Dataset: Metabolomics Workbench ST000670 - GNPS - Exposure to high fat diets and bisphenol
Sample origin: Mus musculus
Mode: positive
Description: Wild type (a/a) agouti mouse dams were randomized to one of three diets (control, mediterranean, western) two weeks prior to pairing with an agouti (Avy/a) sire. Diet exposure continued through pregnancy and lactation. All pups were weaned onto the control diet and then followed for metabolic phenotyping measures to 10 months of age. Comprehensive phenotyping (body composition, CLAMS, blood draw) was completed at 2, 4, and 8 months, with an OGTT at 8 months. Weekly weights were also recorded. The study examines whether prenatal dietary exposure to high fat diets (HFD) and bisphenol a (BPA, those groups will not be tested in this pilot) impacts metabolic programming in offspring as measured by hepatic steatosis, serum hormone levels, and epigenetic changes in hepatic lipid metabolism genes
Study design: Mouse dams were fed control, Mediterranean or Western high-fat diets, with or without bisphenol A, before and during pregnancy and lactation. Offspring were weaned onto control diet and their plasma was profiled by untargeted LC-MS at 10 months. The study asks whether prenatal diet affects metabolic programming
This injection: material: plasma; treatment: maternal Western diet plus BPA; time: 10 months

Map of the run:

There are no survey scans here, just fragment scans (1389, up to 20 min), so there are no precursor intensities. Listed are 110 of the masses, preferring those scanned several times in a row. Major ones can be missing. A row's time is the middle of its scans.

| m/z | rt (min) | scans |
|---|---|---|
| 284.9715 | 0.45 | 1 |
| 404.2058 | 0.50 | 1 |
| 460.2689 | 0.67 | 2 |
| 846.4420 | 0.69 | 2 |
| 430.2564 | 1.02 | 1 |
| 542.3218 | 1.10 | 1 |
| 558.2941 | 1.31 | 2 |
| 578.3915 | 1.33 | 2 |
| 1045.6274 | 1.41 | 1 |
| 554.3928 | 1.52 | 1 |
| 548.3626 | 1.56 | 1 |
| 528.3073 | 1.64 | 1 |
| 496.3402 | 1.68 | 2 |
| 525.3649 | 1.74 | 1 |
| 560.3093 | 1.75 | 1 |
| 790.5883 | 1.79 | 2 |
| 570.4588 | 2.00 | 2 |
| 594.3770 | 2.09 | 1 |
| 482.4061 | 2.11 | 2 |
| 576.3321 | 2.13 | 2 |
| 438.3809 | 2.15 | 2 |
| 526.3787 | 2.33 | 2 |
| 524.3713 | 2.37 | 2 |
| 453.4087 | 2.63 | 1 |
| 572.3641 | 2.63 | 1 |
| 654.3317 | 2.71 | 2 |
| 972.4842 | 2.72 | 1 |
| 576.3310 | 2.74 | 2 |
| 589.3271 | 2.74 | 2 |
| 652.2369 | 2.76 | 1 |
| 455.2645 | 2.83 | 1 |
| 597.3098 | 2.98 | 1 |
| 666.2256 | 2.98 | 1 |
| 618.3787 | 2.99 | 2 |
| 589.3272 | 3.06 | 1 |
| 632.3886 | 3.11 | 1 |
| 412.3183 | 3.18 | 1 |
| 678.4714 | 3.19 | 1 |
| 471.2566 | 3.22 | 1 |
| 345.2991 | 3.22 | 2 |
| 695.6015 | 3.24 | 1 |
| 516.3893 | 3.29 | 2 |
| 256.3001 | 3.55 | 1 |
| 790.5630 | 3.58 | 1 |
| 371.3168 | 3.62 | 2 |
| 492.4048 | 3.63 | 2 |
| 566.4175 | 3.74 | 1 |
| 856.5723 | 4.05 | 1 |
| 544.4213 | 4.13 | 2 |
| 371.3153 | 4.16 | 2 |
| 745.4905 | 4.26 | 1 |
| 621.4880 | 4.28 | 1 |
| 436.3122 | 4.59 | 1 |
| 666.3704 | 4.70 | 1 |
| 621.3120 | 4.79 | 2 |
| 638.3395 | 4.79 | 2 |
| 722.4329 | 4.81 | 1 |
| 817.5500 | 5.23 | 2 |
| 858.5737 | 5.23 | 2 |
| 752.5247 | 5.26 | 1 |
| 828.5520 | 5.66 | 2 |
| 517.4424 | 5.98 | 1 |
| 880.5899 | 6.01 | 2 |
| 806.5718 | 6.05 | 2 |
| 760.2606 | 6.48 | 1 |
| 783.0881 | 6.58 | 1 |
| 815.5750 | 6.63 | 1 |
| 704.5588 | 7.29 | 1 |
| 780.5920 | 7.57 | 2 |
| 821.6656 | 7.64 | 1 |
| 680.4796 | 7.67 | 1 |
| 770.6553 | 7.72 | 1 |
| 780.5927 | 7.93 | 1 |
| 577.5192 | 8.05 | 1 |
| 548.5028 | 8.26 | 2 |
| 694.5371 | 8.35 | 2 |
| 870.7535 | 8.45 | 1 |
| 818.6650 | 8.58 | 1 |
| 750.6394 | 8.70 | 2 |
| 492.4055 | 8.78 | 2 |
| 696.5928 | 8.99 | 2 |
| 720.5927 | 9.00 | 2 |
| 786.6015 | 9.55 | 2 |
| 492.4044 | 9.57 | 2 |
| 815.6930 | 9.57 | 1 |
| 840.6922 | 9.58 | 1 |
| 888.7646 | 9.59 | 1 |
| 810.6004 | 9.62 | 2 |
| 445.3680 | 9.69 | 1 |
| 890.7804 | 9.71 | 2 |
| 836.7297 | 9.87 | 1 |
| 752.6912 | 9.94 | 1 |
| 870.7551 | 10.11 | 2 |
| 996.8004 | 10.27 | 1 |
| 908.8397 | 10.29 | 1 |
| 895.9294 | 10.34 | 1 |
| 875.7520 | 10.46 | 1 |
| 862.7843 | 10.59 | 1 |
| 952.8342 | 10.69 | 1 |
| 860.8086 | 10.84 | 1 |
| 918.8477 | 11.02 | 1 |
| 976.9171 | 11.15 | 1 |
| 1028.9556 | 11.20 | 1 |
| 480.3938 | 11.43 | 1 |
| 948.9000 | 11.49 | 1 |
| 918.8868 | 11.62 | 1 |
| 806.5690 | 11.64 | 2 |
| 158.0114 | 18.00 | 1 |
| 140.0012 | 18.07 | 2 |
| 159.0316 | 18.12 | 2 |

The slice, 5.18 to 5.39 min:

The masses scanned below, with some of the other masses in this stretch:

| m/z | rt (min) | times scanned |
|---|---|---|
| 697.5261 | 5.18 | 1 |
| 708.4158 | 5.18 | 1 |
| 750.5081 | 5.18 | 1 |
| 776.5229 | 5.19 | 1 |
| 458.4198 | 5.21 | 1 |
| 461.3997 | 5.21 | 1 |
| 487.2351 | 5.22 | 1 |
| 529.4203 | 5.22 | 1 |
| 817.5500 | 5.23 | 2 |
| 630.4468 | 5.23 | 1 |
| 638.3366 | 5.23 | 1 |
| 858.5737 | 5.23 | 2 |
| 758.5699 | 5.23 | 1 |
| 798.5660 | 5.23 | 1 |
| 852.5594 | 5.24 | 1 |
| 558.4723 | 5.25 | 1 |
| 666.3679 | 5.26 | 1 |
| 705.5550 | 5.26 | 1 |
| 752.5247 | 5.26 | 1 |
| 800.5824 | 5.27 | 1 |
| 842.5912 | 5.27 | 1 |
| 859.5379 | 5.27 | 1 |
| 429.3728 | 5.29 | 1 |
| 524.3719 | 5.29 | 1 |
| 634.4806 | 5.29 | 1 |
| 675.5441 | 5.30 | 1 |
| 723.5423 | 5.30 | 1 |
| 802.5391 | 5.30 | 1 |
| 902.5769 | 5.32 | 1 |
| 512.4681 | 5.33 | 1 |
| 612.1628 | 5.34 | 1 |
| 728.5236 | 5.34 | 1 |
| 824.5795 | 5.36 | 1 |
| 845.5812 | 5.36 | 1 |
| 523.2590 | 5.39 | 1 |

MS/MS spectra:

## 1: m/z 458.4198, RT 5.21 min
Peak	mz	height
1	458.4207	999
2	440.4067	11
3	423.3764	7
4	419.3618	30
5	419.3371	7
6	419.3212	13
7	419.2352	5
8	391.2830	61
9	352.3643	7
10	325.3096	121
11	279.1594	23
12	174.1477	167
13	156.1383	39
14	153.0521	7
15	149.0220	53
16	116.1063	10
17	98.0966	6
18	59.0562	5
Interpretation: Ion formula probably C27H56NO4+.
Assigned peaks:
- 116.1063: C6H14NO+
- 156.1383: C9H18NO+
- 174.1477: C9H20NO2+
- 325.3096: C21H41O2+
- 440.4067: C27H54NO3+ (H2O lost)
- 458.4207: precursor

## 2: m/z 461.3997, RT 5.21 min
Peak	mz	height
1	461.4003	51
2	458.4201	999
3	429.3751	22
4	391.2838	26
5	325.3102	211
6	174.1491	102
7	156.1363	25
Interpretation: Ion formula probably C30H53O3+. A better scan would help confirm this. Much of the strong signal is not assigned to this ion.

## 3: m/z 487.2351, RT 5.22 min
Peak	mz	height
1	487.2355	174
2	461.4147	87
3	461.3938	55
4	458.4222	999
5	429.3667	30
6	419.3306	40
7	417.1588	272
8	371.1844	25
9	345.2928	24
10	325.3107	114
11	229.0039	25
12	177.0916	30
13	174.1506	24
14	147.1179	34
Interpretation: Ion formula probably C24H41O6P2+. A better scan would help confirm this. Much of the strong signal is not assigned to this ion.

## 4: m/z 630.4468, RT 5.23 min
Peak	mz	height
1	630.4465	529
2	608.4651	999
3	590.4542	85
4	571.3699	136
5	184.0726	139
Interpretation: Ion formula probably C32H66NNaO7P+. Much of the strong signal is not assigned to this ion.

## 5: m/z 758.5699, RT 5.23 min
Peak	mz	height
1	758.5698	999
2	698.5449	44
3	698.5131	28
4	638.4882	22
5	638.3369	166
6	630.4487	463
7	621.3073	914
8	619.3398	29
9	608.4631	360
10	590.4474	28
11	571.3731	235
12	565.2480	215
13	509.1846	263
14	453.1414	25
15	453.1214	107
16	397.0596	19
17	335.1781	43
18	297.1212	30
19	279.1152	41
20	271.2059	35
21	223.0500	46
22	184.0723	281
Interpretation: Ion formula probably C42H81NO8P+.

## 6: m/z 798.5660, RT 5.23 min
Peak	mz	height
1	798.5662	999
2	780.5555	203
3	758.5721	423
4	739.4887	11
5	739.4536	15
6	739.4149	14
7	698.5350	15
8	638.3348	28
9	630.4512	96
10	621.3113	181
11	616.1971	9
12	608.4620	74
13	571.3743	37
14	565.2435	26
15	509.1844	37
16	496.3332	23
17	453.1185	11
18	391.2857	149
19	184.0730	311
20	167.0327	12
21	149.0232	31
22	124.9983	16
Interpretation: Likely formula C44H80NO9P ([M+H]+, ion C44H81NO9P+). Likely class: Glycerophospholipids.
Assigned peaks:
- 149.0232: C8H5O3+
- 184.0730: C5H15NO4P+
- 391.2857: C24H39O4+
- 571.3743: C31H56O7P+
- 608.4620: C32H67NO7P+
- 630.4512: C34H65NO7P+
- 780.5555: C44H79NO8P+ (H2O lost)
- 798.5662: precursor

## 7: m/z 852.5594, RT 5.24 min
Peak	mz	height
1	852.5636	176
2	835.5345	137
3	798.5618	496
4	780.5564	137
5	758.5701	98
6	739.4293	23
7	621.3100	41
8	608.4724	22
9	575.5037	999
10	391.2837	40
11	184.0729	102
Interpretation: Fragments are those of a phosphatidylinositol. Mass fits PI 34:2, C43H79O13P, as [M+NH4]+.
Assigned peaks:
- 575.5037: C37H67O4+
- 835.5345: C43H80O13P+ (NH3 lost)
- 852.5636: precursor

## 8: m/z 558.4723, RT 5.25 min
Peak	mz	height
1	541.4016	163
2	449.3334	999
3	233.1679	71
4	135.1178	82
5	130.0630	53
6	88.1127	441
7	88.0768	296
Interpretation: Low-mass fragments fit 135.1178 C10H15+, 88.1127 C5H14N+, 88.0768 C4H10NO+. Formula: undetermined. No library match.

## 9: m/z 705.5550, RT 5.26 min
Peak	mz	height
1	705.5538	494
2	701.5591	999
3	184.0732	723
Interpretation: Ion formula probably C38H78N2O7P+.

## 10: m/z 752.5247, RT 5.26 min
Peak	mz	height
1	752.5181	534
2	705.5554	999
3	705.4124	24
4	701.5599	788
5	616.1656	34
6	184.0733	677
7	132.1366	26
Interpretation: PC 34:5, C42H74NO8P, [M+H]+; phosphatidylcholine by its class-specific fragments.
Assigned peaks:
- 184.0733: C5H15NO4P+
- 752.5181: precursor

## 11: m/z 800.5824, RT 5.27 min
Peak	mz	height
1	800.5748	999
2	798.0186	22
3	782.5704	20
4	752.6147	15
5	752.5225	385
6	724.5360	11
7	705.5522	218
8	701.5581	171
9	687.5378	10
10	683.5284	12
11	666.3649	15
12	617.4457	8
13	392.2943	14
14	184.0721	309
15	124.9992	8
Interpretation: Likely the lipid PC 36:3;O (C44H82NO9P, [M+H]+).
Assigned peaks:
- 184.0721: C5H15NO4P+
- 752.5225: C42H75NO8P+
- 782.5704: C44H81NO8P+ (H2O lost)
- 800.5748: precursor

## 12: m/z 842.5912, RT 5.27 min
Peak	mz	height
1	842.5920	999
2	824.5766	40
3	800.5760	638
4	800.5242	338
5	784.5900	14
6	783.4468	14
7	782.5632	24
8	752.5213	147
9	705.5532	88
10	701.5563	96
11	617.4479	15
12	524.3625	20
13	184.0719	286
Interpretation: Likely formula C46H84NO10P ([M+H]+, ion C46H85NO10P+).
Assigned peaks:
- 752.5213: C42H75NO8P+ (C4H10O2 lost)
- 800.5760: C44H83NO9P+ (C2H2O lost)
- 824.5766: C46H83NO9P+ (H2O lost)
- 842.5920: precursor

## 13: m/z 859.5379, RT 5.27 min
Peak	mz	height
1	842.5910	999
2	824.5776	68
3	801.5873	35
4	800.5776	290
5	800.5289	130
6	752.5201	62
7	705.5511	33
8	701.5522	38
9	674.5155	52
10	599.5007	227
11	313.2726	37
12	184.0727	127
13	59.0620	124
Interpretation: Ion formula probably C45H80O13P+.

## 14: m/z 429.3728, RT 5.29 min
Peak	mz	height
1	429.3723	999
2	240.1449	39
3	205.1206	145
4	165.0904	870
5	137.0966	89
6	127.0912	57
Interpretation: The ion is C29H49O2+.
Assigned peaks:
- 137.0966: C9H13O+
- 165.0904: C10H13O2+
- 429.3723: precursor

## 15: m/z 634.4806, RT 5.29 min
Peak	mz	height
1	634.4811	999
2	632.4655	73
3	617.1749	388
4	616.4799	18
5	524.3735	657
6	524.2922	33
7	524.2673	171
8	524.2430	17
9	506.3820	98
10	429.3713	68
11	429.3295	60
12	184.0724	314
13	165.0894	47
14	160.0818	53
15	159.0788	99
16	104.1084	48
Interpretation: Likely the lipid PC O-26:1 (C34H68NO7P, [M+H]+).
Assigned peaks:
- 184.0724: C5H15NO4P+
- 524.3735: C26H55NO7P+
- 634.4811: precursor

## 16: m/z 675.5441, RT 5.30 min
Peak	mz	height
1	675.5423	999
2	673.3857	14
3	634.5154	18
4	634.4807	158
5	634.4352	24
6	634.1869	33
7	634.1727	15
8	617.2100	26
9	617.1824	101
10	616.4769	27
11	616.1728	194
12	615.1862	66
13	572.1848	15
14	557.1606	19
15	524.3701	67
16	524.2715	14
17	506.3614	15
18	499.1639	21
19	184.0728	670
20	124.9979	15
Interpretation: [M+H]+ of SM 32:1;O2, C37H75N2O6P (rule-based lipid annotation).
Assigned peaks:
- 184.0728: C5H15NO4P+
- 675.5423: precursor

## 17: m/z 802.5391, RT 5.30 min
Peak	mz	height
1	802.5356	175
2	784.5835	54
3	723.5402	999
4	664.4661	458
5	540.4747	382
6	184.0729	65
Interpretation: Ion formula probably C46H77NO8P+.

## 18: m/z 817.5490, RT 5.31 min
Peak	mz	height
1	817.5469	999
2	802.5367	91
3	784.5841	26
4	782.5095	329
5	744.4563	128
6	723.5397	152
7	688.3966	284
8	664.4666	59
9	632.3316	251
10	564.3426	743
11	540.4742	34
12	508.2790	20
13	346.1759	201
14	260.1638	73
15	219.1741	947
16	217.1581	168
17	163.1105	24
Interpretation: Likely formula C48H69N3O7 ([M+NH4]+, ion C48H73N4O7+). Likely class: Benzene and substituted derivatives.
Structure candidates for C48H69N3O7 [M+NH4]+, most likely first:
- 0.12 CC(C)(C)c1cc(Cn2c(=O)n(Cc3cc(C(C)(C)C)c(O)c(C(C)(C)C)c3)c(=O)n(C(O)c3cc(C(C)(C)C)c(O)c(C(C)(C)C)c3)c2=O)cc(C(C)(C)C)c1O (in silico)
- 0.04 CC(C)(C)c1cc(Cn2c(=O)n(Cc3cc(C(C)(C)C)c(O)c(C(C)(C)C)c3)c(=O)n(Cc3cc(C(C)(C)C)c(O)c(C(C)(C)CO)c3)c2=O)cc(C(C)(C)C)c1O (in silico)
- 0.84 not listed
Assigned peaks:
- 217.1581: C15H21O+
- 219.1741: C15H23O+
- 260.1638: C16H22NO2+
- 346.1759: C18H24N3O4+
- 564.3426: C33H46N3O5+
- 632.3316: C36H46N3O7+
- 664.4666: C40H62N3O5+
- 688.3966: C40H54N3O7+
- 744.4563: C44H62N3O7+ (C4H11N lost)
- 782.5095: C48H68N3O6+ (H2O + NH3 lost)
- 817.5469: precursor

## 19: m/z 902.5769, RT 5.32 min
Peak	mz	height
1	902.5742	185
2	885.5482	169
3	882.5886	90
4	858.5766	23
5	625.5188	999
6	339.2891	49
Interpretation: [M+NH4]+ of PI 38:5, C47H81O13P (rule-based lipid annotation). Sum composition; the individual chains are not resolved.
Assigned peaks:
- 339.2891: C21H39O3+
- 885.5482: C47H82O13P+ (NH3 lost)
- 902.5742: precursor

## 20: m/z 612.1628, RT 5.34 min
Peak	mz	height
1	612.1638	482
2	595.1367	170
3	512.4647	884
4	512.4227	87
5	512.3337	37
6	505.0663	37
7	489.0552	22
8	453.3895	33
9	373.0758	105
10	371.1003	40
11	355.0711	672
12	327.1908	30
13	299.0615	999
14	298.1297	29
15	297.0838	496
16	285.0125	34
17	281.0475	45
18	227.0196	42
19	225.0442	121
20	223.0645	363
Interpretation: Reads as siloxane background ion.

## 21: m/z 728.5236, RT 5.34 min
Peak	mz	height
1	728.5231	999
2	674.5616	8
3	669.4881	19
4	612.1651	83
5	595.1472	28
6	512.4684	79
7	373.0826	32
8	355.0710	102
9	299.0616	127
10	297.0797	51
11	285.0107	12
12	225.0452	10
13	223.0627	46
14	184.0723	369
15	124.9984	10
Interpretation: phosphatidylcholine; PC 32:3; C40H74NO8P; [M+H]+.
Assigned peaks:
- 184.0723: C5H15NO4P+
- 223.0627: C14H9NO2+•
- 512.4684: C31H62NO4+
- 669.4881: C38H70O7P+ (C2H5NO lost)
- 728.5231: precursor

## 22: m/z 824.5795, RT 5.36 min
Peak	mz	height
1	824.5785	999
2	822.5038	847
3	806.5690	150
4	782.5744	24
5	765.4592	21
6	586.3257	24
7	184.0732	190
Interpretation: Ion formula probably C46H83NO9P+.

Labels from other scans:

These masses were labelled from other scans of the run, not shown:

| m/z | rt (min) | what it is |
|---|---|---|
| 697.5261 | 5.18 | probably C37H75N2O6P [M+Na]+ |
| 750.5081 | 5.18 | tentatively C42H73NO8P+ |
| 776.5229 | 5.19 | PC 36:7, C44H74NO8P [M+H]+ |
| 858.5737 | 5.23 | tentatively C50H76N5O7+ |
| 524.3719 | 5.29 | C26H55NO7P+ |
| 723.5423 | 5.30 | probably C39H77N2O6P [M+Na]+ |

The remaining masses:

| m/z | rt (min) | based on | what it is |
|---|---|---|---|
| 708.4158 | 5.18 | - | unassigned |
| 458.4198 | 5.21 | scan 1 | tentatively C27H56NO4+ |
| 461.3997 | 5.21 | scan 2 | tentatively C30H53O3+ (the spectrum may be mixed) |
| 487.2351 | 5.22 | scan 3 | tentatively C24H41O6P2+ (the spectrum may be mixed) |
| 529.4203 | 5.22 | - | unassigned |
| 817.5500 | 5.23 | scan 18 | probably C48H69N3O7 [M+NH4]+ |
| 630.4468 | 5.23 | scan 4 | tentatively C32H66NNaO7P+ (the spectrum may be mixed) |
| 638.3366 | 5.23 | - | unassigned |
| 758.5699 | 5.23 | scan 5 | tentatively C42H81NO8P+ |
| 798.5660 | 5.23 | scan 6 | probably C44H80NO9P [M+H]+ |
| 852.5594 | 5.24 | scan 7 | PI 34:2, C43H79O13P [M+NH4]+ |
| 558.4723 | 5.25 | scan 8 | unassigned |
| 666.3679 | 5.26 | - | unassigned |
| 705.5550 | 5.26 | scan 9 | tentatively C38H78N2O7P+ |
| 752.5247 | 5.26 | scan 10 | PC 34:5, C42H74NO8P [M+H]+ |
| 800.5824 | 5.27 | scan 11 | likely PC 36:3;O, C44H82NO9P [M+H]+ |
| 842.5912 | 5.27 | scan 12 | probably C46H84NO10P [M+H]+ |
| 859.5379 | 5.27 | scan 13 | tentatively C45H80O13P+ |
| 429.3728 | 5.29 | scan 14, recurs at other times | C29H49O2+ (perhaps background, or a peak's tail) |
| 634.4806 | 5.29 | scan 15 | likely PC O-26:1, C34H68NO7P [M+H]+ |
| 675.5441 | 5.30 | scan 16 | SM 32:1;O2, C37H75N2O6P [M+H]+ |
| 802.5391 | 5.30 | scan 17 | tentatively C46H77NO8P+ |
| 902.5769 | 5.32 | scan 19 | PI 38:5, C47H81O13P [M+NH4]+ |
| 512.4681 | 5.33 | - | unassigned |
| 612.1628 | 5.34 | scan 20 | probably a siloxane background ion |
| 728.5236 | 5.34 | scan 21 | PC 32:3, C40H74NO8P [M+H]+ |
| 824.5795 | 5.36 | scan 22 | tentatively C46H83NO9P+ |
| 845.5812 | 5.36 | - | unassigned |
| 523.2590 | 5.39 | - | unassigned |